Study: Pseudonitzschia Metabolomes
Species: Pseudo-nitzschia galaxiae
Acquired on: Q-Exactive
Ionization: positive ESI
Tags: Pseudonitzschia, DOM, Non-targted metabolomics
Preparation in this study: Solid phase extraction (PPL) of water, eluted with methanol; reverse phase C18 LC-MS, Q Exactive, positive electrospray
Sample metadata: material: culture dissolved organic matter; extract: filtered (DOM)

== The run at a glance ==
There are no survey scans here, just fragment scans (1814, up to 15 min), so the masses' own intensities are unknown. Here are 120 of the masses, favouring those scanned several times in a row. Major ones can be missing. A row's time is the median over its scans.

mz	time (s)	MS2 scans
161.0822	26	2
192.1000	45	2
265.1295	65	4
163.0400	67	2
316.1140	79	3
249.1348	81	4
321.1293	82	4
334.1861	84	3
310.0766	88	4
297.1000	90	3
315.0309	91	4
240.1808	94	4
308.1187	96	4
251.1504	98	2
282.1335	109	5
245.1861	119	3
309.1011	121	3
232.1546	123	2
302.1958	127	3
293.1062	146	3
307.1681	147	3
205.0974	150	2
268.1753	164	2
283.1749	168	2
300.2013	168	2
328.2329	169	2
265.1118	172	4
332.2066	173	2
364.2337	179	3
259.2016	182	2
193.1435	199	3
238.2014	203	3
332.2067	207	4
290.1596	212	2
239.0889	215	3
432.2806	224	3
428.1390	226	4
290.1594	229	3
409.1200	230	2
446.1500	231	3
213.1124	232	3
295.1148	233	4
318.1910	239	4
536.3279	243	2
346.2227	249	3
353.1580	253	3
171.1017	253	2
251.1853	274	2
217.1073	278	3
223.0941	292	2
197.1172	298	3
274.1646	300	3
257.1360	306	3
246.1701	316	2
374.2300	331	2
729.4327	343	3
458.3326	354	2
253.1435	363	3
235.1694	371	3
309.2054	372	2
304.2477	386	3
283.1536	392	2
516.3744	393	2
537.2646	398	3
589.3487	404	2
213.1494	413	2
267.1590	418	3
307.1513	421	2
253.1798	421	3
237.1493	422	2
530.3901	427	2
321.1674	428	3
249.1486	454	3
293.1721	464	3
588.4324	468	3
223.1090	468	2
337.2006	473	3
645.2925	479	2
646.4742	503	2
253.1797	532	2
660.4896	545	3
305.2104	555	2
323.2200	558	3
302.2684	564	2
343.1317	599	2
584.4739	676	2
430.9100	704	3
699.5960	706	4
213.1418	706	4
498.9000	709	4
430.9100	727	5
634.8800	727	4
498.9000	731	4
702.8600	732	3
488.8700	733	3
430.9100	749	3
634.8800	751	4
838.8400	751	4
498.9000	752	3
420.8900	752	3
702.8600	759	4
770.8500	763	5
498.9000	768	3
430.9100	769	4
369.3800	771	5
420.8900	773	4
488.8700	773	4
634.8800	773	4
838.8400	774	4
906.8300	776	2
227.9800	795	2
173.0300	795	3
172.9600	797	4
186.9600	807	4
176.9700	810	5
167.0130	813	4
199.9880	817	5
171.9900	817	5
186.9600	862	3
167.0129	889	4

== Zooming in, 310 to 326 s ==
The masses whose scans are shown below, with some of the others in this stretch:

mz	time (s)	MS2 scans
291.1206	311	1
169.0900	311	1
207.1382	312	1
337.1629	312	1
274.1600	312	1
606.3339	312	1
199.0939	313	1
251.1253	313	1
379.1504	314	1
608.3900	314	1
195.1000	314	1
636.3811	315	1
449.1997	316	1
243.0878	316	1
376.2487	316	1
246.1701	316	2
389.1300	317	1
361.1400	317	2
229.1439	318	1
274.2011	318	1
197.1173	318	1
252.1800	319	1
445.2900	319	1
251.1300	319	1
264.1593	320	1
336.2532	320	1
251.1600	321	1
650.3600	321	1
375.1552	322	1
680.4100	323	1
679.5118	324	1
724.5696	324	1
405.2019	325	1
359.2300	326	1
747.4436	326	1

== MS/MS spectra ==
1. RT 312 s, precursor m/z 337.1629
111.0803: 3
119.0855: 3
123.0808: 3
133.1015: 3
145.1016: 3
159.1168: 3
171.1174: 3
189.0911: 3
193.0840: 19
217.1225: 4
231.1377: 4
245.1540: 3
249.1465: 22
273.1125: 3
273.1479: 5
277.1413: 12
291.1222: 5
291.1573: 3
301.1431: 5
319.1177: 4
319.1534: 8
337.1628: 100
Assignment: Losses from the precursor: H2O to 319.1534, 2 H2O to 301.1431, C2H4O2 to 277.1413, CH2O2 + H2O to 273.1479. Fragments with one fitting formula: 171.1174 C13H15+, 159.1168 C12H15+, 145.1016 C11H13+, 133.1015 C10H13+, 123.0808 C8H11O+, 119.0855 C9H11+, 111.0803 C7H11O+.

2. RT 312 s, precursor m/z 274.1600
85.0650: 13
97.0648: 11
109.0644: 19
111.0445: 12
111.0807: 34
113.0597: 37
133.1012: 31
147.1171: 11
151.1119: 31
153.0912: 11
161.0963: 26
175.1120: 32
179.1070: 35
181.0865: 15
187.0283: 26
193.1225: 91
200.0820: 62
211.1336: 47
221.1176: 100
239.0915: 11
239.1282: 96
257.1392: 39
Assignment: Fragments with one fitting formula: 151.1119 C10H15O+, 113.0597 C6H9O2+, 111.0807 C7H11O+, 111.0445 C6H7O2+, 97.0648 C6H9O+, 85.0650 C5H9O+.

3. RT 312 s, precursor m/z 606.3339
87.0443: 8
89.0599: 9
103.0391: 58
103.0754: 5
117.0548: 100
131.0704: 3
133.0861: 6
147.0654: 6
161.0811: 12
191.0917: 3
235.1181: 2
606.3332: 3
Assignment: [M+NH4]+ of C25H48O15, probably COC(=O)COCCOCCOCCOCCOCCOCCOCCOCCOCCOCCOCC(=O)O. Confidence 0.71. Class: Carboxylic acids and derivatives.
Ranked candidates for C25H48O15 [M+NH4]+:
- COC(=O)COCCOCCOCCOCCOCCOCCOCCOCCOCCOCCOCC(=O)O: 0.71
- something else: 0.29
Peak formulas, by exact mass:
- 87.0443 C4H7O2+
- 89.0599 C4H9O2+
- 103.0391 C4H7O3+
- 103.0754 C5H11O2+
- 117.0548 C5H9O3+
- 133.0861 C6H13O3+
- 147.0654 C6H11O4+
- 161.0811 C7H13O4+
- 606.3332 precursor

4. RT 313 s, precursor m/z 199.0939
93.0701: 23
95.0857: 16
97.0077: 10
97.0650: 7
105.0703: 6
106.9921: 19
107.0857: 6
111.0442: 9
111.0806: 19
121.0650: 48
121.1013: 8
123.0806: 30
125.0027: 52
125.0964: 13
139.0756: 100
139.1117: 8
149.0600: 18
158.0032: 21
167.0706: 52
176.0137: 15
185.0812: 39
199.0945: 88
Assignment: C8H16NaO4+; most likely C8H16O4 as [M+Na]+. No structure assigned. Another ion of the same compound would help confirm this. Confidence 0.87.
Peak formulas, by exact mass:
- 93.0701 C7H9+
- 95.0857 C7H11+
- 97.0650 C6H9O+
- 105.0703 C8H9+
- 107.0857 C8H11+
- 111.0442 C6H7O2+
- 111.0806 C7H11O+
- 121.0650 C8H9O+
- 123.0806 C8H11O+
- 125.0964 C8H13O+
- 139.0756 C8H11O2+
- 199.0945 precursor

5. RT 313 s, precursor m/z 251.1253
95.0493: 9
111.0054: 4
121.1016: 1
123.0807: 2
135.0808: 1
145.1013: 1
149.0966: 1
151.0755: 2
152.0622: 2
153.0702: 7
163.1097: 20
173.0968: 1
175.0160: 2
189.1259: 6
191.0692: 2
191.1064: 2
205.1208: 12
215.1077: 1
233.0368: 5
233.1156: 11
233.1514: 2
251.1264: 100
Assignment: C12H20NaO4+; most likely C12H20O4 as [M+Na]+. No structure assigned. Confidence 0.78.
Peak formulas, by exact mass:
- 95.0493 C6H7O+ (C6H13NaO3 lost)
- 111.0054 C3H4NaO3+ (C9H16O lost)
- 121.1016 C9H13+ (C3H7NaO4 lost)
- 123.0807 C8H11O+ (C4H9NaO3 lost)
- 135.0808 C9H11O+
- 145.1013 C11H13+
- 149.0966 C10H13O+
- 151.0755 C9H11O2+
- 163.1097 C9H16NaO+ (C3H4O3 lost)
- 173.0968 C12H13O+
- 189.1259 C11H18NaO+ (CH2O3 lost)
- 191.1064 C12H15O2+
- 205.1208 C11H18NaO2+ (CH2O2 lost)
- 233.1156 C12H18NaO3+ (H2O lost)
- 251.1264 precursor

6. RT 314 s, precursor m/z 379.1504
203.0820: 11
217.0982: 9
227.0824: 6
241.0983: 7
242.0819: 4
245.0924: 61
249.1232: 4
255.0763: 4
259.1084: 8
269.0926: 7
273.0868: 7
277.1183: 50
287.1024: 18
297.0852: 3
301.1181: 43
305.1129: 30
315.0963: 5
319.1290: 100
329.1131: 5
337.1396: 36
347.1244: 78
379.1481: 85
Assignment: Losses from the precursor: CH4O to 347.1244, C2H2O to 337.1396, C2H4O2 to 319.1290. Formula candidates: C18H23N2O7+ 0.67. The first would be C18H22N2O7 as [M+H]+. Assuming C18H23N2O7+: assigned product ions: 347.1244 C17H19N2O6+, 337.1396 C16H21N2O6+, 329.1131 C17H17N2O5+, 319.1290 C16H19N2O5+, 305.1129 C15H17N2O5+, 301.1181 C16H17N2O4+, 287.1024 C15H15N2O4+, 277.1183 C14H17N2O4+, 273.0868 C14H13N2O4+, 269.0926 C15H13N2O3+, 259.1084 C14H15N2O3+, 249.1232 C13H17N2O3+, 245.0924 C13H13N2O3+, 241.0983 C14H13N2O2+, 227.0824 C13H11N2O2+, 217.0982 C12H13N2O2+, 203.0820 C11H11N2O2+.

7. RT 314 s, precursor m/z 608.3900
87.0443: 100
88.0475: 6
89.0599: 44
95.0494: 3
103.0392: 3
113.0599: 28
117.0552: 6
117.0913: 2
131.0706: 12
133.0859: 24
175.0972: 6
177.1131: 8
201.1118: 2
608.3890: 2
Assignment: Fragments with one fitting formula: 133.0859 C6H13O3+, 131.0706 C6H11O3+, 117.0552 C5H9O3+, 113.0599 C6H9O2+, 89.0599 C4H9O2+, 87.0443 C4H7O2+. Possible markers: 133.0859 (polyethylene glycol unit), 89.0599 (polyethylene glycol unit). Formula candidates: C32H54N3O8+ 0.29; C30H59NO9P+ 0.10.

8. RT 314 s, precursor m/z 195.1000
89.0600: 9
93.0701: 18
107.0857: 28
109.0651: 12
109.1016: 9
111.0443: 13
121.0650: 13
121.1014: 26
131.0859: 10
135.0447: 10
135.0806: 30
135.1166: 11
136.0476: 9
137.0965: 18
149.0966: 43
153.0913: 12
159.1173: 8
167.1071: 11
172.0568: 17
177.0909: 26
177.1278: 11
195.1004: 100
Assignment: Ion formula probably C9H16NaO3+. Confidence 0.59.
Peak formulas, by exact mass:
- 89.0600 C4H9O2+ (C5H7NaO lost)
- 93.0701 C7H9+
- 107.0857 C8H11+
- 109.0651 C7H9O+
- 109.1016 C8H13+ (CH3NaO3 lost)
- 111.0443 C6H7O2+
- 121.0650 C8H9O+
- 121.1014 C9H13+
- 135.0806 C9H11O+
- 137.0965 C9H13O+
- 153.0913 C9H13O2+
- 195.1004 precursor

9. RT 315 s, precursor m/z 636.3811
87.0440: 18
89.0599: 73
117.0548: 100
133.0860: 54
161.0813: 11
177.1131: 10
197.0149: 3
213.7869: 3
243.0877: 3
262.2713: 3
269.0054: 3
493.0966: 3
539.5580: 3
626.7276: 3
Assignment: [M+NH4]+ of C27H54O15, probably COC(=O)COCCOCCOCCOCCOCCOCCOCCOCCOCCOCCOCCOCCO. Confidence 0.73. Class: Carboxylic acids and derivatives.
Ranked candidates for C27H54O15 [M+NH4]+:
- COC(=O)COCCOCCOCCOCCOCCOCCOCCOCCOCCOCCOCCOCCO: 0.73
- O=C(O)CCOCCOCCOCCOCCOCCOCCOCCOCCOCCOCCOCCOCCO: 0.06
- something else: 0.21
Peak formulas, by exact mass:
- 87.0440 C4H7O2+
- 89.0599 C4H9O2+
- 117.0548 C5H9O3+
- 133.0860 C6H13O3+
- 161.0813 C7H13O4+
- 177.1131 C8H17O4+

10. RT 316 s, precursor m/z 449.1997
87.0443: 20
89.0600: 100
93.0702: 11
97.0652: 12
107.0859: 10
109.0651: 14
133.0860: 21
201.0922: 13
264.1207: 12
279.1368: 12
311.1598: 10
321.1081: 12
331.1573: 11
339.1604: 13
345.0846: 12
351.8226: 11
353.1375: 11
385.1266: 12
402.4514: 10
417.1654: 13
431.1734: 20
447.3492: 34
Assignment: Ion formula C18H34NaO11+; adduct and structure open. Another ion of the same compound would help confirm this.

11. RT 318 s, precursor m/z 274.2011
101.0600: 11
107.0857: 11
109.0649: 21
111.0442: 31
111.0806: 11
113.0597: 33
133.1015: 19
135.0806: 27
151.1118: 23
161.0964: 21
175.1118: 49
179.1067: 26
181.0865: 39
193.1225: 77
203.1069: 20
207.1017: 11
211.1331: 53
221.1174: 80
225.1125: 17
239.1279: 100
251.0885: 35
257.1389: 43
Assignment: Ion formula probably C14H28NO4+. Confidence 0.88.
Peak formulas, by exact mass:
- 101.0600 C5H9O2+ (C9H19NO2 lost)
- 107.0857 C8H11+
- 109.0649 C7H9O+
- 111.0442 C6H7O2+
- 111.0806 C7H11O+ (C7H17NO3 lost)
- 113.0597 C6H9O2+ (C8H19NO2 lost)
- 133.1015 C10H13+
- 135.0806 C9H11O+
- 161.0964 C11H13O+
- 175.1118 C12H15O+
- 179.1067 C11H15O2+
- 193.1225 C12H17O2+
- 211.1331 C12H19O3+

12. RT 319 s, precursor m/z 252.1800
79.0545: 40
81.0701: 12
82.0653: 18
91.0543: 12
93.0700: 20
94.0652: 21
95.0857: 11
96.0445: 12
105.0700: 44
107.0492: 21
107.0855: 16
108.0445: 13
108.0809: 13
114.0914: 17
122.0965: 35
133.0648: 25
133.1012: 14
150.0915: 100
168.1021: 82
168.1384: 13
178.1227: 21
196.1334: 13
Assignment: Formula candidates: C11H26NO5+ 0.54. Assuming C11H26NO5+: peaks explained: 168.1384 C10H18NO+, 168.1021 C9H14NO2+, 150.0915 C9H12NO+, 133.1012 C10H13+, 133.0648 C9H9O+, 107.0855 C8H11+, 107.0492 C7H7O+, 105.0700 C8H9+, 95.0857 C7H11+, 93.0700 C7H9+, 91.0543 C7H7+, 81.0701 C6H9+, 79.0545 C6H7+.

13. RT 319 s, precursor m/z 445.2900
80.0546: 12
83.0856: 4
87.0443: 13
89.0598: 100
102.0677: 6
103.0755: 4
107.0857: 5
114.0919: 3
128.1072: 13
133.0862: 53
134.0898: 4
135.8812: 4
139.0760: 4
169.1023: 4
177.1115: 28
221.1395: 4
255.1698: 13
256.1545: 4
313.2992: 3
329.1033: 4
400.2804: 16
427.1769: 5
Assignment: Fragments with one fitting formula: 133.0862 C6H13O3+, 128.1072 C7H14NO+, 89.0598 C4H9O2+, 87.0443 C4H7O2+. Possible markers: 133.0862 (polyethylene glycol unit), 89.0598 (polyethylene glycol unit).

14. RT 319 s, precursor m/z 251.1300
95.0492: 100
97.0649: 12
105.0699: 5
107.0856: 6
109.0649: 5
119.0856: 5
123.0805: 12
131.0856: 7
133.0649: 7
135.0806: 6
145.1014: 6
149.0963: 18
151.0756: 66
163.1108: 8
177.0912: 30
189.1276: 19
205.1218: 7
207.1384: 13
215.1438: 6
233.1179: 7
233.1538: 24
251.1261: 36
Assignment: Fragments with one fitting formula: 145.1014 C11H13+, 131.0856 C10H11+, 119.0856 C9H11+, 107.0856 C8H11+, 105.0699 C8H9+.

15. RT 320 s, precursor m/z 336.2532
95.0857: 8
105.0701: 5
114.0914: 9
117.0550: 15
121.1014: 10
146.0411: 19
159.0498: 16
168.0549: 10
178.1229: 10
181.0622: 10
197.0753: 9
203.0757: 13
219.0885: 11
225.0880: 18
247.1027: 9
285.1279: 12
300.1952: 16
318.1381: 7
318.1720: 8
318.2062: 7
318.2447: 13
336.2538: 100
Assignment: Ion formula C20H34NO3+; adduct and structure open.

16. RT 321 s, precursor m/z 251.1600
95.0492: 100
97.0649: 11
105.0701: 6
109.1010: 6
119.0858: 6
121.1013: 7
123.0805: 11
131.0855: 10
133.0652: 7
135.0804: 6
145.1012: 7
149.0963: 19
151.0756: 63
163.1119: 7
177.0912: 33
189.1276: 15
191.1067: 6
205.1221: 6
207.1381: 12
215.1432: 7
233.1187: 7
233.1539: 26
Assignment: Fragments with one fitting formula: 109.1010 C8H13+, 97.0649 C6H9O+.

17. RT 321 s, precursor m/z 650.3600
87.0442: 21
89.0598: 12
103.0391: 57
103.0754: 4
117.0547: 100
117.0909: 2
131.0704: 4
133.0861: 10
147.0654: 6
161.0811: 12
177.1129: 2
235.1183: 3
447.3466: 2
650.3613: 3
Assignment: [M+NH4]+ of C27H52O16, probably COC(=O)COCCOCCOCCOCCOCCOCCOCCOCCOCCOCCOCCOCC(=O)O. Confidence 0.71. Class: Carboxylic acids and derivatives.
Ranked candidates for C27H52O16 [M+NH4]+:
- COC(=O)COCCOCCOCCOCCOCCOCCOCCOCCOCCOCCOCCOCC(=O)O: 0.71
- something else: 0.29
Peak formulas, by exact mass:
- 87.0442 C4H7O2+
- 89.0598 C4H9O2+
- 103.0391 C4H7O3+
- 103.0754 C5H11O2+
- 117.0547 C5H9O3+
- 131.0704 C6H11O3+
- 133.0861 C6H13O3+
- 147.0654 C6H11O4+
- 161.0811 C7H13O4+
- 650.3613 precursor

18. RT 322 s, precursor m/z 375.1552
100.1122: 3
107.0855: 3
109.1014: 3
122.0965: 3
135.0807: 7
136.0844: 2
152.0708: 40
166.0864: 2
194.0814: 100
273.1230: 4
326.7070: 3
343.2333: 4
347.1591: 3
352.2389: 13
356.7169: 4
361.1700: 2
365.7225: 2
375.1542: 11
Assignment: C19H23N2O6+; most likely C19H22N2O6 as [M+H]+. No structure assigned. Confidence 0.78.
Ranked candidates for C19H22N2O6 [M+H]+:
- Cc1c(C=O)[nH]c(Cc2[nH]c(C=O)c(C)c2CCC(=O)O)c1CCC(=O)O: 0.46
- Cc1c(Cc2[nH]c(C=O)c(CCC(=O)O)c2C)[nH]c(C=O)c1CCC(=O)O (in silico): 0.03
- something else: 0.51
Peak formulas, by exact mass:
- 135.0807 C9H11O+
- 152.0708 C8H10NO2+
- 194.0814 C10H12NO3+ (C9H11NO3 lost)
- 273.1230 C15H17N2O3+ (C4H6O3 lost)
- 375.1542 precursor

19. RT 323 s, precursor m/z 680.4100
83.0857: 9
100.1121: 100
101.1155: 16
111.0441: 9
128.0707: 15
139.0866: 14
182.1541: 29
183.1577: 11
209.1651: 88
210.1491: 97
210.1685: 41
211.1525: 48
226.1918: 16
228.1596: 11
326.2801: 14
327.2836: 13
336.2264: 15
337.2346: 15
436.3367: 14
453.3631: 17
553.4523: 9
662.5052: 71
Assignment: Ion formula probably C29H62NO16+. A better scan would help confirm this.

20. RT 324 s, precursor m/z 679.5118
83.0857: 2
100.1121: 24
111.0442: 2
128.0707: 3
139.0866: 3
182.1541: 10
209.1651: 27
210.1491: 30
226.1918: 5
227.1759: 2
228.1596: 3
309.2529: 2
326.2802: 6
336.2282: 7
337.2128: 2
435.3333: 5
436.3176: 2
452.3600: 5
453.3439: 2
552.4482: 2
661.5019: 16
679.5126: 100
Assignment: [M+H]+ of C36H66N6O6; a weak lead is O=C1CCCCC(=O)NCCCCCCNC(=O)CCCCC(=O)NCCCCCCNC(=O)CCCCC(=O)NCCCCCCN1 or something close to it. Confidence 0.51. Class: Lactams.
Ranked candidates for C36H66N6O6 [M+H]+:
- O=C1CCCCC(=O)NCCCCCCNC(=O)CCCCC(=O)NCCCCCCNC(=O)CCCCC(=O)NCCCCCCN1: 0.35
- something else: 0.65
Peak formulas, by exact mass:
- 83.0857 C6H11+
- 100.1121 C6H14N+
- 111.0442 C6H7O2+
- 128.0707 C6H10NO2+
- 139.0866 C7H11N2O+
- 182.1541 C11H20NO+
- 209.1651 C12H21N2O+
- 210.1491 C12H20NO2+
- 226.1918 C12H24N3O+
- 227.1759 C12H23N2O2+
- 228.1596 C12H22NO3+
- 326.2802 C18H36N3O2+
- 336.2282 C18H30N3O3+
- 435.3333 C24H43N4O3+
- 436.3176 C24H42N3O4+
- 452.3600 C24H46N5O3+
- 453.3439 C24H45N4O4+
- 552.4482 C30H58N5O4+ (C6H9NO2 lost)
- 661.5019 C36H65N6O5+ (H2O lost)
- 679.5126 precursor

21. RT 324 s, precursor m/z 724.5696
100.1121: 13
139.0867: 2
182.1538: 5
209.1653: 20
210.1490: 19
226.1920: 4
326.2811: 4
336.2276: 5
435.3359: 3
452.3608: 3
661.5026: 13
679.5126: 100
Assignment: Losses from the precursor: C2H7N to 679.5126. Fragments with one fitting formula: 100.1121 C6H14N+.

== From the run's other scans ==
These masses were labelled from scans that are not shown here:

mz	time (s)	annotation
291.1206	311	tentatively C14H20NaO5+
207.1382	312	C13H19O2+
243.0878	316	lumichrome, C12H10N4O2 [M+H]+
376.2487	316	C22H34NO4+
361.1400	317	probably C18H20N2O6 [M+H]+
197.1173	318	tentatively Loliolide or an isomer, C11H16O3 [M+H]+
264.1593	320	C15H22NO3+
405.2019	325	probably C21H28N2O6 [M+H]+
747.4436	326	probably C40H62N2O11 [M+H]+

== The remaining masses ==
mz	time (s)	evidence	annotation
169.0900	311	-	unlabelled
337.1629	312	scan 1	unlabelled
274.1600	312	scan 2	unlabelled
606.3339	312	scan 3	likely COC(=O)COCCOCCOCCOCCOCCOCCOCCOCCOCCOCCOCC(=O)O, C25H48O15 [M+NH4]+, usually a lab contaminant
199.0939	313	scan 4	probably C8H16O4 [M+Na]+
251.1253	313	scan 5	probably C12H20O4 [M+Na]+
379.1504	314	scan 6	unlabelled
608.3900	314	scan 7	unlabelled
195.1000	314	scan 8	tentatively C9H16NaO3+
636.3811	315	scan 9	likely COC(=O)COCCOCCOCCOCCOCCOCCOCCOCCOCCOCCOCCOCCO, C27H54O15 [M+NH4]+, usually a lab contaminant
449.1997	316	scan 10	probably C18H34NaO11+
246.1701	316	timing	probably [M+NH4]+ of the molecule that gives 251.1253 (C12H20O4)
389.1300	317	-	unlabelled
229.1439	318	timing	probably [M+H]+ of the molecule that gives 251.1253 (C12H20O4)
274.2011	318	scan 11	tentatively C14H28NO4+
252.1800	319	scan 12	unlabelled
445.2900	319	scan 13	unlabelled
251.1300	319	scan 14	unlabelled
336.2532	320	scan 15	probably C20H34NO3+
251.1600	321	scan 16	unlabelled
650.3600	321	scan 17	likely COC(=O)COCCOCCOCCOCCOCCOCCOCCOCCOCCOCCOCCOCC(=O)O, C27H52O16 [M+NH4]+, usually a lab contaminant
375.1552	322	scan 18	probably C19H22N2O6 [M+H]+
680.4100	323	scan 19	tentatively C29H62NO16+
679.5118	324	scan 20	tentatively O=C1CCCCC(=O)NCCCCCCNC(=O)CCCCC(=O)NCCCCCCNC(=O)CCCCC(=O)NCCCCCCN1 or an isomer, C36H66N6O6 [M+H]+, usually a lab contaminant
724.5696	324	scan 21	unlabelled
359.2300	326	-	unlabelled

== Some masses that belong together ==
- At 313 s, 3 masses probably come from one molecule, C12H20O4: 251.1253 [M+Na]+, 229.1439 [M+H]+ and 246.1701 [M+NH4]+.